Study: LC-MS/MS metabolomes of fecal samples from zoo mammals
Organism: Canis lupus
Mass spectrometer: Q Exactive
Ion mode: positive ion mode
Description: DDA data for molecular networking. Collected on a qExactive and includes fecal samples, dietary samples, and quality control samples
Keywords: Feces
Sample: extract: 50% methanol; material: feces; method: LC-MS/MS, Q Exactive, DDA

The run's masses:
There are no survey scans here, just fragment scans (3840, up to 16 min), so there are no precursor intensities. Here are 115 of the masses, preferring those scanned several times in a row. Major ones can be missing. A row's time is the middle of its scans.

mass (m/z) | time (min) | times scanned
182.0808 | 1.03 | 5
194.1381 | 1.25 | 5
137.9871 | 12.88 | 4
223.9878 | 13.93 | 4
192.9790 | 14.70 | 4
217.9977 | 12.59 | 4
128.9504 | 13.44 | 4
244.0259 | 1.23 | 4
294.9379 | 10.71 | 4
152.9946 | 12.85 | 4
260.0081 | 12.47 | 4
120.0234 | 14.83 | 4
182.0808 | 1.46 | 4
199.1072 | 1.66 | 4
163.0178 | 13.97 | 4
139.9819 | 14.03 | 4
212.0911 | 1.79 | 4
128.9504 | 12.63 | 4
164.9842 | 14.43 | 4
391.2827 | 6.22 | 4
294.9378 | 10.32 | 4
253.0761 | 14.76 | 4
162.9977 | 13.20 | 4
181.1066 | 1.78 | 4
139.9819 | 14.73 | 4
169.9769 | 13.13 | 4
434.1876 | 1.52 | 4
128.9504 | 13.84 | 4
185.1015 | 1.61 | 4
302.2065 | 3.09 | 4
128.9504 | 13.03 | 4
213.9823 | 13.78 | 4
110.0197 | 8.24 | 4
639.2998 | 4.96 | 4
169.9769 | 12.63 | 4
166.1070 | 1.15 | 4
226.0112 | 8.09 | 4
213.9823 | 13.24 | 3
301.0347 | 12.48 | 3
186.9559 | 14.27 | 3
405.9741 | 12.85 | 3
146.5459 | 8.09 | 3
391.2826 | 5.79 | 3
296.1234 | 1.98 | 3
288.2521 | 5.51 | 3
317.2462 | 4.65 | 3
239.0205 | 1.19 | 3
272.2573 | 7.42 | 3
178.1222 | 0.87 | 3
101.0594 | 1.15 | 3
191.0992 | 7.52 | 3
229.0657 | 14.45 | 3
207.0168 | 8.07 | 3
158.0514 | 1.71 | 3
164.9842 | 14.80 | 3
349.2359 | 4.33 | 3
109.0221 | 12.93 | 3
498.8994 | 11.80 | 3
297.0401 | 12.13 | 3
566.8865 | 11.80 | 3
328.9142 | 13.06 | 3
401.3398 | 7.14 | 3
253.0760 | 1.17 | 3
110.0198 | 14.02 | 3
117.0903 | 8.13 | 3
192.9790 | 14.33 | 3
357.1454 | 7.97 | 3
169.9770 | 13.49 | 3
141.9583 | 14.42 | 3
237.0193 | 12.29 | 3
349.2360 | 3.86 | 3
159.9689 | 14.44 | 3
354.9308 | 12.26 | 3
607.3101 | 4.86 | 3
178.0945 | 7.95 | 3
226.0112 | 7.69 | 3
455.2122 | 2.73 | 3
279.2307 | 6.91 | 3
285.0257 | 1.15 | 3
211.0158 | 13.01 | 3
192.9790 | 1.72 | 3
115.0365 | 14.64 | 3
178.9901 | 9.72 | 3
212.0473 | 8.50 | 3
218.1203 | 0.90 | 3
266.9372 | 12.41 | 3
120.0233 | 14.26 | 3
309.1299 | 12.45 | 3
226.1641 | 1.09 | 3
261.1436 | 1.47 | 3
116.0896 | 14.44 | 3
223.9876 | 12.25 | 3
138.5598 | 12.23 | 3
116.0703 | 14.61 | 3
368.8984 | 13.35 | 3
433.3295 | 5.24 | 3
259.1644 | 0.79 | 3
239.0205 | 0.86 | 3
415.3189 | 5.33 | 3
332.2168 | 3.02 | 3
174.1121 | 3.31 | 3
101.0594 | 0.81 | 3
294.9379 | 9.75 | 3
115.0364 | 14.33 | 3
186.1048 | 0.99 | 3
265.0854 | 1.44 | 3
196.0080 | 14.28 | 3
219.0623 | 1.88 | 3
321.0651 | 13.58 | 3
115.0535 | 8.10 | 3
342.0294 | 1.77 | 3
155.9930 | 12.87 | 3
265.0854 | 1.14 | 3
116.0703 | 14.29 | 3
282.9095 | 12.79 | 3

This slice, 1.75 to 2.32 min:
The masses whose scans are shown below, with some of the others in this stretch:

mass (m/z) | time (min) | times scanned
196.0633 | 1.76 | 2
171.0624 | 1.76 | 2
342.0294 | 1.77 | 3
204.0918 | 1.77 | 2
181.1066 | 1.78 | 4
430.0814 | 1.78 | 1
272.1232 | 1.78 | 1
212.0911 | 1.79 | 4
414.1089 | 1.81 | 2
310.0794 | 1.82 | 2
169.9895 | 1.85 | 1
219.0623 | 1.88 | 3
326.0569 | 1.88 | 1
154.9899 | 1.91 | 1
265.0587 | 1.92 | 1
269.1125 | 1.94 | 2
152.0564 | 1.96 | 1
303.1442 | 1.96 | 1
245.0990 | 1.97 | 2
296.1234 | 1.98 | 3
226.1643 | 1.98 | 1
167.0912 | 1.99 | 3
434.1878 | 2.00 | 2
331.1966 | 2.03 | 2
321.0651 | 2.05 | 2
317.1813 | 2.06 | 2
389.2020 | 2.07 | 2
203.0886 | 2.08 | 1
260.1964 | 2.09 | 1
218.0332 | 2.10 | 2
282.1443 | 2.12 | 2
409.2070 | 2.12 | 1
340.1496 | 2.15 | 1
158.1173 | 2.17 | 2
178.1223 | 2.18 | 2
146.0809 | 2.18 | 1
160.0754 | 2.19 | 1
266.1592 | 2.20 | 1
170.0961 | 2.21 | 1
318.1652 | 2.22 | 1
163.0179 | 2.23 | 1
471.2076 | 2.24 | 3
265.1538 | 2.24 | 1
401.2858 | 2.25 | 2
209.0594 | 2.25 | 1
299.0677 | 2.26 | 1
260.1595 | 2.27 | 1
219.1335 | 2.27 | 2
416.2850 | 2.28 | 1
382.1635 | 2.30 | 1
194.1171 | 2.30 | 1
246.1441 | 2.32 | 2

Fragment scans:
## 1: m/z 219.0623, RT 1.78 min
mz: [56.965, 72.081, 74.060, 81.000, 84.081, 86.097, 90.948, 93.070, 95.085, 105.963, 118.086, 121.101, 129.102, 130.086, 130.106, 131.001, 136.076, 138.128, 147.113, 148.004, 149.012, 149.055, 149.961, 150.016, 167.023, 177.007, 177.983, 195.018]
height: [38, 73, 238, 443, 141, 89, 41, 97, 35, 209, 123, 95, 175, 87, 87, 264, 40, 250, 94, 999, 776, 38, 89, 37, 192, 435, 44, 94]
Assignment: Small ions: 130.086 C6H12NO2+, 93.070 C7H9+, 86.097 C5H12N+, 84.081 C5H10N+, 74.060 C3H8NO+, 72.081 C4H10N+.

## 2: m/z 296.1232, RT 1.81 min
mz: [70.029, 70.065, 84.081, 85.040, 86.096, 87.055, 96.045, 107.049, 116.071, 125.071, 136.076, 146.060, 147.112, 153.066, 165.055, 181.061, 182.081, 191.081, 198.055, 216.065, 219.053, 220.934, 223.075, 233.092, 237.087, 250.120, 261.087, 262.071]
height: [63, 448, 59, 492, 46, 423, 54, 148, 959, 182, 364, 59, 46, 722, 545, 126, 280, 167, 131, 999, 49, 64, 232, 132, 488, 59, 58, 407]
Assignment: Tentatively Asparaginyl-Tyrosine, NC(=O)CC(N)C(=O)NC(Cc1ccc(O)cc1)C(=O)O or a related isomer (C13H17N3O5, [M+H]+). Class: Carboxylic acids and derivatives.
Peaks:
- m/z 70.029 C3H4NO+
- m/z 70.065 C4H8N+
- m/z 84.081 C5H10N+
- m/z 85.040 C3H5N2O+
- m/z 86.096 C5H12N+
- m/z 87.055 C3H7N2O+
- m/z 96.045 C5H6NO+
- m/z 107.049 C7H7O+
- m/z 116.071 C5H10NO2+
- m/z 125.071 C6H9N2O+
- m/z 136.076 C8H10NO+
- m/z 146.060 C9H8NO+
- m/z 153.066 C7H9N2O2+
- m/z 165.055 C9H9O3+
- m/z 181.061 C8H9N2O3+
- m/z 182.081 C9H12NO3+
- m/z 191.081 C10H11N2O2+
- m/z 198.055 C12H8NO2+
- m/z 216.065 C12H10NO3+
- m/z 233.092 C12H13N2O3+
- m/z 237.087 C11H13N2O4+
- m/z 261.087 C13H13N2O4+

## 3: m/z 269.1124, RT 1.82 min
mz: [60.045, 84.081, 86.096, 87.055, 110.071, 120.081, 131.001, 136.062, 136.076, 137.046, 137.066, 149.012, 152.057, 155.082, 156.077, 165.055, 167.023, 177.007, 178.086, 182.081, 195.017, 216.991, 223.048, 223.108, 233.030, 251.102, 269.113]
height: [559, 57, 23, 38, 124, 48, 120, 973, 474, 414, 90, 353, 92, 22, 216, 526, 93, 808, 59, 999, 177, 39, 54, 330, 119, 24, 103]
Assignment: Ion formula probably C12H17N2O5+. A better scan would help confirm this.

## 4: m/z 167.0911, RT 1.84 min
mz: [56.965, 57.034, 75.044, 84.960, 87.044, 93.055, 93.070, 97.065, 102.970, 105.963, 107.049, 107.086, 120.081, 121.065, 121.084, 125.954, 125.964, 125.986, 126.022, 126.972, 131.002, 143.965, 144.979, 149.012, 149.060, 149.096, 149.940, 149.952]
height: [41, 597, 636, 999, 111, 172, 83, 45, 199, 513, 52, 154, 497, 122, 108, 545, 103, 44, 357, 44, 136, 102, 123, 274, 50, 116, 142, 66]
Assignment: Small ions: 107.086 C8H11+, 93.055 C3H9O3+, 75.044 C3H7O2+.

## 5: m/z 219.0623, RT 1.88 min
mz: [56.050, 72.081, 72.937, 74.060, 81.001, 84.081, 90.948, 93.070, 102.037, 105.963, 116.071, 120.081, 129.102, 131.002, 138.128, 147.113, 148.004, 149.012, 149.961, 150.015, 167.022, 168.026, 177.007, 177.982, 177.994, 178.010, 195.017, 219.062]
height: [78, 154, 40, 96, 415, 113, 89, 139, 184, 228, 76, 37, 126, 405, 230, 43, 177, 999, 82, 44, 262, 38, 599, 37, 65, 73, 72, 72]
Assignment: Small ions: 116.071 C5H10NO2+, 93.070 C7H9+, 84.081 C5H10N+, 74.060 C3H8NO+, 72.081 C4H10N+, 56.050 C3H6N+.

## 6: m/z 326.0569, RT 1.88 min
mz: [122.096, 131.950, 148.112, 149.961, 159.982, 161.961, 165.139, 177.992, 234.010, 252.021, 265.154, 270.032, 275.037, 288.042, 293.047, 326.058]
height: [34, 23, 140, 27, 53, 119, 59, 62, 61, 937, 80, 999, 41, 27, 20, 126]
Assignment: Unknown.

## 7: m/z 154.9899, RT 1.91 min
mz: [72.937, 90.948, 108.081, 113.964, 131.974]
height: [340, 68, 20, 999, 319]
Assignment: Likely inorganic or metal-containing ion.

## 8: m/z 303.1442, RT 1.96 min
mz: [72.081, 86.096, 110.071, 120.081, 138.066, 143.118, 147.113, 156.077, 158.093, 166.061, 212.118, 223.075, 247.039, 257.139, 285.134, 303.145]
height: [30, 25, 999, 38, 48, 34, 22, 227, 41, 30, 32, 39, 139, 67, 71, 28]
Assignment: Tentatively Histidinyl-Phenylalanine, NC(Cc1cnc[nH]1)C(=O)NC(Cc1ccccc1)C(=O)O or a related isomer (C15H18N4O3, [M+H]+). Class: Carboxylic acids and derivatives.
Peaks:
- m/z 110.071 C5H8N3+
- m/z 138.066 C6H8N3O+
- m/z 156.077 C6H10N3O2+
- m/z 158.093 C6H12N3O2+
- m/z 257.139 C14H17N4O+
- m/z 285.134 C15H17N4O2+
- m/z 303.145 C15H19N4O3+ precursor
Candidates for C15H18N4O3 [M+H]+, with the chance of each:
- Histidinyl-Phenylalanine, NC(Cc1cnc[nH]1)C(=O)NC(Cc1ccccc1)C(=O)O, p=0.34
- Phe-his, NC(Cc1ccccc1)C(=O)NC(Cc1cnc[nH]1)C(=O)O, p=0.05
- none of these, p=0.61

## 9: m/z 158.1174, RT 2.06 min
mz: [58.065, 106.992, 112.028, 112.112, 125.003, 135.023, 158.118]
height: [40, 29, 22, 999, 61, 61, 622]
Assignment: Likely formula C8H15NO2 ([M+H]+, ion C8H16NO2+). Class: Carboxylic acids and derivatives.
Peaks:
- m/z 112.112 C7H14N+
- m/z 158.118 C8H16NO2+ precursor

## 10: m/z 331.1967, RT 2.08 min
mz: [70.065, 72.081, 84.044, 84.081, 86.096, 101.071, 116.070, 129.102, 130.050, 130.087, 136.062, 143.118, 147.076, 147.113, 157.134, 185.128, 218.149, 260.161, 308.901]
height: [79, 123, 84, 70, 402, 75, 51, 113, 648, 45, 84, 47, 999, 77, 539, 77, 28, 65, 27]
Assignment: Likely formula C14H26N4O5 ([M+H]+, ion C14H27N4O5+).
Peaks:
- m/z 70.065 C4H8N+
- m/z 72.081 C4H10N+
- m/z 84.044 C4H6NO+
- m/z 84.081 C5H10N+
- m/z 86.096 C5H12N+
- m/z 101.071 C4H9N2O+
- m/z 116.070 C5H10NO2+
- m/z 129.102 C6H13N2O+
- m/z 130.050 C5H8NO3+
- m/z 130.087 C6H12NO2+
- m/z 143.118 C7H15N2O+
- m/z 147.076 C5H11N2O3+
- m/z 147.113 C6H15N2O2+
- m/z 157.134 C8H17N2O+
- m/z 185.128 C9H17N2O2+
- m/z 260.161 C11H22N3O4+
Candidates for C14H26N4O5 [M+H]+, with the chance of each:
- Ala-Leu-Gln, CC(C)CC(NC(=O)C(C)N)C(=O)NC(CCC(N)=O)C(=O)O, p=0.25
- Ala-Ile-Gln, CCC(C)C(NC(=O)C(C)N)C(=O)NC(CCC(N)=O)C(=O)O, p=0.11
- none of these, p=0.64

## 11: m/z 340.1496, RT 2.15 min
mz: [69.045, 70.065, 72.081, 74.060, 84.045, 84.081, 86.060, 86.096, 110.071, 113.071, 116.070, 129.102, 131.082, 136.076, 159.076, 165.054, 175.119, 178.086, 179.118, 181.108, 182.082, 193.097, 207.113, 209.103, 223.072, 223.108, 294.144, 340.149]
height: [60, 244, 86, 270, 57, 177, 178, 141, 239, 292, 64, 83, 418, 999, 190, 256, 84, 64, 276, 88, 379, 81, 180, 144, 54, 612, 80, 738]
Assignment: Likely formula C15H21N3O6 ([M+H]+, ion C15H22N3O6+).
Peaks:
- m/z 69.045 C3H5N2+
- m/z 70.065 C4H8N+
- m/z 72.081 C4H10N+
- m/z 74.060 C3H8NO+
- m/z 84.045 C4H6NO+
- m/z 84.081 C5H10N+
- m/z 86.060 C4H8NO+
- m/z 86.096 C5H12N+
- m/z 110.071 C5H8N3+
- m/z 113.071 C5H9N2O+
- m/z 116.070 C5H10NO2+
- m/z 129.102 C6H13N2O+
- m/z 131.082 C5H11N2O2+
- m/z 136.076 C8H10NO+
- m/z 159.076 C6H11N2O3+
- m/z 165.054 C9H9O3+
- m/z 178.086 C10H12NO2+
- m/z 179.118 C10H15N2O+
- m/z 182.082 C9H12NO3+
- m/z 193.097 C10H13N2O2+
- m/z 207.113 C11H15N2O2+
- m/z 223.072 C10H11N2O4+
- m/z 223.108 C11H15N2O3+
- m/z 294.144 C14H20N3O4+
- m/z 340.149 C15H22N3O6+ precursor

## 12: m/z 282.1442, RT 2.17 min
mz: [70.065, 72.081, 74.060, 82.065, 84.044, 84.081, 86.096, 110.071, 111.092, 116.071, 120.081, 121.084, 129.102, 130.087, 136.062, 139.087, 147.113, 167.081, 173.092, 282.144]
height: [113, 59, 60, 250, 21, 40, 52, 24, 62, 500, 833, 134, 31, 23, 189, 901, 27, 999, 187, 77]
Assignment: Small ions: 173.092 C7H13N2O3+, 167.081 C8H11N2O2+, 139.087 C7H11N2O+, 136.062 C5H6N5+, 120.081 C8H10N+, 116.071 C5H10NO2+, 111.092 C6H11N2+, 86.096 C5H12N+, 82.065 C5H8N+, 74.060 C3H8NO+, 72.081 C4H10N+, 70.065 C4H8N+. Often a marker: 136.062 (protonated adenine), 120.081 (phenylalanine immonium); isomers are possible. Ranked ion formulas (unconfirmed): C13H20N3O4+ 0.24.

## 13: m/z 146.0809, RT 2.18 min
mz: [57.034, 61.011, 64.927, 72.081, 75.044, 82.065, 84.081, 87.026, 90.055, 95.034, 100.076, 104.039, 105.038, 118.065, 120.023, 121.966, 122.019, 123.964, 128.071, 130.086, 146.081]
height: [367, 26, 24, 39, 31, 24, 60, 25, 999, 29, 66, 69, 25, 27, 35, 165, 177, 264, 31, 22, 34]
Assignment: [M+H]+ of C6H11NO3; best candidate, uncertain: N-Propionylalanine, CCC(=O)NC(C)C(=O)O.
Peaks:
- m/z 57.034 C3H5O+
- m/z 84.081 C5H10N+
- m/z 90.055 C3H8NO2+
- m/z 100.076 C5H10NO+
- m/z 146.081 C6H12NO3+ precursor
Candidates for C6H11NO3 [M+H]+, with the chance of each:
- N-Propionylalanine, CCC(=O)NC(C)C(=O)O, p=0.66
- none of these, p=0.34

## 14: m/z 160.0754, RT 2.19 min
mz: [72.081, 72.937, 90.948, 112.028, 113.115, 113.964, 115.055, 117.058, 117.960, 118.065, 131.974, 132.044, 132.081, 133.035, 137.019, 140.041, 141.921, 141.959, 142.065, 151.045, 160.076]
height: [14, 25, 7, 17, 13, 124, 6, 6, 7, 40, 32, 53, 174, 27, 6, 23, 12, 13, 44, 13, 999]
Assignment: Ion formula C10H10NO+; adduct and structure open.
Peaks:
- m/z 118.065 C8H8N+
- m/z 132.044 C8H6NO+
- m/z 132.081 C9H10N+
- m/z 142.065 C10H8N+
- m/z 160.076 C10H10NO+ precursor
Candidates for C10H9NO [M+H]+, with the chance of each:
- Indole-3-acetaldehyde, O=CCc1c[nH]c2ccccc12, p=0.38
- none of these, p=0.62

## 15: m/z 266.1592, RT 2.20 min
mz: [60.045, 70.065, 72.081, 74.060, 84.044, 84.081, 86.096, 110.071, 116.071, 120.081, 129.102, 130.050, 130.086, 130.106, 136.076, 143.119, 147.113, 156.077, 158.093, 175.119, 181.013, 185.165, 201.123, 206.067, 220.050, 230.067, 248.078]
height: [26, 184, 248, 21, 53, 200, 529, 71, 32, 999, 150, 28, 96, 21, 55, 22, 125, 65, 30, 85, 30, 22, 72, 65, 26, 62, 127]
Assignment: Ion formula probably C11H24NO6+. This ion alone may not settle the call.
Peaks:
- m/z 70.065 C4H8N+
- m/z 72.081 C4H10N+
- m/z 84.044 C4H6NO+
- m/z 84.081 C5H10N+
- m/z 86.096 C5H12N+
- m/z 120.081 C8H10N+
- m/z 130.086 C6H12NO2+
- m/z 136.076 C8H10NO+

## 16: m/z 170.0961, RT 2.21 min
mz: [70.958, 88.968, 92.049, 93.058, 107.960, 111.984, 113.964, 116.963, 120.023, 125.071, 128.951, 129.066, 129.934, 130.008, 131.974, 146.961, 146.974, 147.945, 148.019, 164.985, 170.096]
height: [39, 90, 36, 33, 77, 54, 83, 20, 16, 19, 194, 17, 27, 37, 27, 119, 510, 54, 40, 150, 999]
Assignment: Ion formula probably C12H12N+.

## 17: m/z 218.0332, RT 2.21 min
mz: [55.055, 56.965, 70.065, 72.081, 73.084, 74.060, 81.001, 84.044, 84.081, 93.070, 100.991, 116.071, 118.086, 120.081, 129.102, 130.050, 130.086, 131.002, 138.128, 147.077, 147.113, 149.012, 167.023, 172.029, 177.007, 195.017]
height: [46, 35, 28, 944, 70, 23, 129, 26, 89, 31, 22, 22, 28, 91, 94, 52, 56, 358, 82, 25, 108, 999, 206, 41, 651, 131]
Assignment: Likely metal adduct ion. A better scan would help confirm this.

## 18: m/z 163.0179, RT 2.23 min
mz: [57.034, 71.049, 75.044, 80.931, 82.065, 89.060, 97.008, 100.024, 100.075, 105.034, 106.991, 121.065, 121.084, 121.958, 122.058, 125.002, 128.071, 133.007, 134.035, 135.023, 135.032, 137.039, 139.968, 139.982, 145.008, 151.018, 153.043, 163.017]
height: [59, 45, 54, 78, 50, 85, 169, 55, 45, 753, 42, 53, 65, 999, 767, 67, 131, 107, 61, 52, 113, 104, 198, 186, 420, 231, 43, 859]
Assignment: Losses from the precursor: H2O to 145.008, CH2O to 133.007. Small ions: 75.044 C3H7O2+, 57.034 C3H5O+.

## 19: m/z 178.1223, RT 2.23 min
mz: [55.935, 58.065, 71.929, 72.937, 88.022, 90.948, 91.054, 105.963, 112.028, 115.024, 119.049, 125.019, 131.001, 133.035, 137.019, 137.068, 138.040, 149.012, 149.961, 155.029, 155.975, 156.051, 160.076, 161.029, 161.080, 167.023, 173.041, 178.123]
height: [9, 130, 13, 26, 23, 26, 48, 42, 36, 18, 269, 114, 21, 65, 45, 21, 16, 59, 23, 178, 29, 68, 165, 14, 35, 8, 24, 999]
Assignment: Ion formula probably C11H16NO+.

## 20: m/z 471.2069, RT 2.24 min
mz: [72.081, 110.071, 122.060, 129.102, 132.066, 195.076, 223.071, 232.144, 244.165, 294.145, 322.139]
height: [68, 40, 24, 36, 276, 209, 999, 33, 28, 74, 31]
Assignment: Ion formula probably C20H31N4O9+. This ion alone may not settle the call.
Peaks:
- m/z 72.081 C4H10N+
- m/z 110.071 C5H8N3+
- m/z 132.066 C5H10NO3+
- m/z 195.076 C9H11N2O3+
- m/z 223.071 C10H11N2O4+
- m/z 294.145 C14H20N3O4+

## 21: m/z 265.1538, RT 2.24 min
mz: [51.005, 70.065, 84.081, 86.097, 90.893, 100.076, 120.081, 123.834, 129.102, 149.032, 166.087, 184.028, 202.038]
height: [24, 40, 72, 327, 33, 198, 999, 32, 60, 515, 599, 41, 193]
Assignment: Likely formula C14H20N2O3 ([M+H]+, ion C14H21N2O3+).
Peaks:
- m/z 70.065 C4H8N+
- m/z 84.081 C5H10N+
- m/z 86.097 C5H12N+
- m/z 100.076 C5H10NO+
- m/z 120.081 C8H10N+
- m/z 129.102 C6H13N2O+
- m/z 166.087 C9H12NO2+
Candidates for C14H20N2O3 [M+H]+, with the chance of each:
- 2-(4-aminopentanoylamino)-3-phenylpropanoic acid, CC(N)CCC(=O)NC(Cc1ccccc1)C(=O)O, p=0.21
- 2-(5-aminopentanoylamino)-3-phenylpropanoic acid, NCCCCC(=O)NC(Cc1ccccc1)C(=O)O, p=0.12
- 2-[(4-amino-2-methylbutanoyl)amino]-3-phenylpropanoic acid, CC(CCN)C(=O)NC(Cc1ccccc1)C(=O)O, p=0.03
- none of these, p=0.64

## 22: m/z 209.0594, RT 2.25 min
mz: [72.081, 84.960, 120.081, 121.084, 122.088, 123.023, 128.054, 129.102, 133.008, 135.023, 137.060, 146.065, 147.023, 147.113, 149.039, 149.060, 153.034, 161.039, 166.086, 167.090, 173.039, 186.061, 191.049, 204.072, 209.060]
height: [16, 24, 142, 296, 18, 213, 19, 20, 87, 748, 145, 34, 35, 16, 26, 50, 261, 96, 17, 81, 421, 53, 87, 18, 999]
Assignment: Likely calcium adduct ion: CaC8H13N2O2+.

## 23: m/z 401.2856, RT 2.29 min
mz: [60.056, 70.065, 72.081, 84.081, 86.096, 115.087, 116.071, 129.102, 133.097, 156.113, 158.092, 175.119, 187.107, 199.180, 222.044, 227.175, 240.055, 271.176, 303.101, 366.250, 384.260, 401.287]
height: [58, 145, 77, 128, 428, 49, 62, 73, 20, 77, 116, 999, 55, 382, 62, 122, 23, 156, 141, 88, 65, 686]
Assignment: [M+H]+ of C18H36N6O4: isoleucylleucylarginine, CCC(C)C(N)C(=O)NC(CC(C)C)C(=O)NC(CCCN=C(N)N)C(=O)O, or an isomer much like it.
Peaks:
- m/z 70.065 C4H8N+
- m/z 72.081 C4H10N+
- m/z 84.081 C5H10N+
- m/z 86.096 C5H12N+
- m/z 115.087 C5H11N2O+
- m/z 116.071 C5H10NO2+
- m/z 129.102 C6H13N2O+
- m/z 156.113 C7H14N3O+
- m/z 158.092 C6H12N3O2+
- m/z 175.119 C6H15N4O2+
- m/z 187.107 C8H15N2O3+
- m/z 199.180 C11H23N2O+
- m/z 227.175 C12H23N2O2+
- m/z 271.176 C12H23N4O3+
- m/z 366.250 C18H32N5O3+
- m/z 384.260 C18H34N5O4+
- m/z 401.287 C18H37N6O4+ precursor

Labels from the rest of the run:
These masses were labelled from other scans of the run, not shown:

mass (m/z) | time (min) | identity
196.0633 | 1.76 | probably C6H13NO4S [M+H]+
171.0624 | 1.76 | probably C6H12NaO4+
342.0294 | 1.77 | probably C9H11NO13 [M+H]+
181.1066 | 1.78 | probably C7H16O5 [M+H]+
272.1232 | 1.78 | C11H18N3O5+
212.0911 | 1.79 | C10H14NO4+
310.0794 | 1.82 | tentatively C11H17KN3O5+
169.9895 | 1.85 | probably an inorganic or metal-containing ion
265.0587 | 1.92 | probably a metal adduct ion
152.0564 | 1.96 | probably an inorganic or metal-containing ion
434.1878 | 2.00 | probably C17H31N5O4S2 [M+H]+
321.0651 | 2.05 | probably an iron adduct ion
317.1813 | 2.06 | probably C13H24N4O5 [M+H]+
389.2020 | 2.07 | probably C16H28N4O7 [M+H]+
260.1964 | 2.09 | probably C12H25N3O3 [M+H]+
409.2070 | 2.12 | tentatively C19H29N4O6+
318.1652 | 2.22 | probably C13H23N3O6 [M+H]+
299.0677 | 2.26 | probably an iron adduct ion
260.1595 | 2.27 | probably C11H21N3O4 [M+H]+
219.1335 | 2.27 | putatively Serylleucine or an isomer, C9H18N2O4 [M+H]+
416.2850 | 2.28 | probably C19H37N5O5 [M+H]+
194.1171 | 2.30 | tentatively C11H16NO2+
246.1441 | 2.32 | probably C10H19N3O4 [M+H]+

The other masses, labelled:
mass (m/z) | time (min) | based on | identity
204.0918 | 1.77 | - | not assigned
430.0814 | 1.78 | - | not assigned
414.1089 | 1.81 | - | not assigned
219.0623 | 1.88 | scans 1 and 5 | not assigned
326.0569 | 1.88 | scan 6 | not assigned
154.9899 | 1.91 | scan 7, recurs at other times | probably an inorganic or metal-containing ion (perhaps background, or a peak's tail)
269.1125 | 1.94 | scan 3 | tentatively C12H17N2O5+
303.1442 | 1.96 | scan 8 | tentatively Histidinyl-Phenylalanine or an isomer, C15H18N4O3 [M+H]+
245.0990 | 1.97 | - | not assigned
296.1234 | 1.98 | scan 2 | tentatively Asparaginyl-Tyrosine or an isomer, C13H17N3O5 [M+H]+
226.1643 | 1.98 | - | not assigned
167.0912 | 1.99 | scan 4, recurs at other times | not assigned (perhaps background, or a peak's tail)
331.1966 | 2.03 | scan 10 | probably C14H26N4O5 [M+H]+
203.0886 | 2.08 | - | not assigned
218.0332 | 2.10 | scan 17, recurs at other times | probably a metal adduct ion (perhaps background, or a peak's tail)
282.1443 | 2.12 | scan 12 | not assigned
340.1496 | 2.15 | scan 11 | probably C15H21N3O6 [M+H]+
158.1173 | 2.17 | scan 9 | probably C8H15NO2 [M+H]+
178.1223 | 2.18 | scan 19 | tentatively C11H16NO+
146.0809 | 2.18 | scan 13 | tentatively N-Propionylalanine, C6H11NO3 [M+H]+
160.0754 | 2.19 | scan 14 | C10H10NO+
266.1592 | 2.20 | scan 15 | tentatively C11H24NO6+
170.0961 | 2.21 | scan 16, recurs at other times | tentatively C12H12N+ (perhaps background, or a peak's tail)
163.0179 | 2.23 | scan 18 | not assigned
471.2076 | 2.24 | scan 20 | tentatively C20H31N4O9+
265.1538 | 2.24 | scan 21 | probably C14H20N2O3 [M+H]+
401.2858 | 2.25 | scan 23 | isoleucylleucylarginine or an isomer, C18H36N6O4 [M+H]+
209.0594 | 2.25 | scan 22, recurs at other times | probably a calcium adduct ion (perhaps background, or a peak's tail)
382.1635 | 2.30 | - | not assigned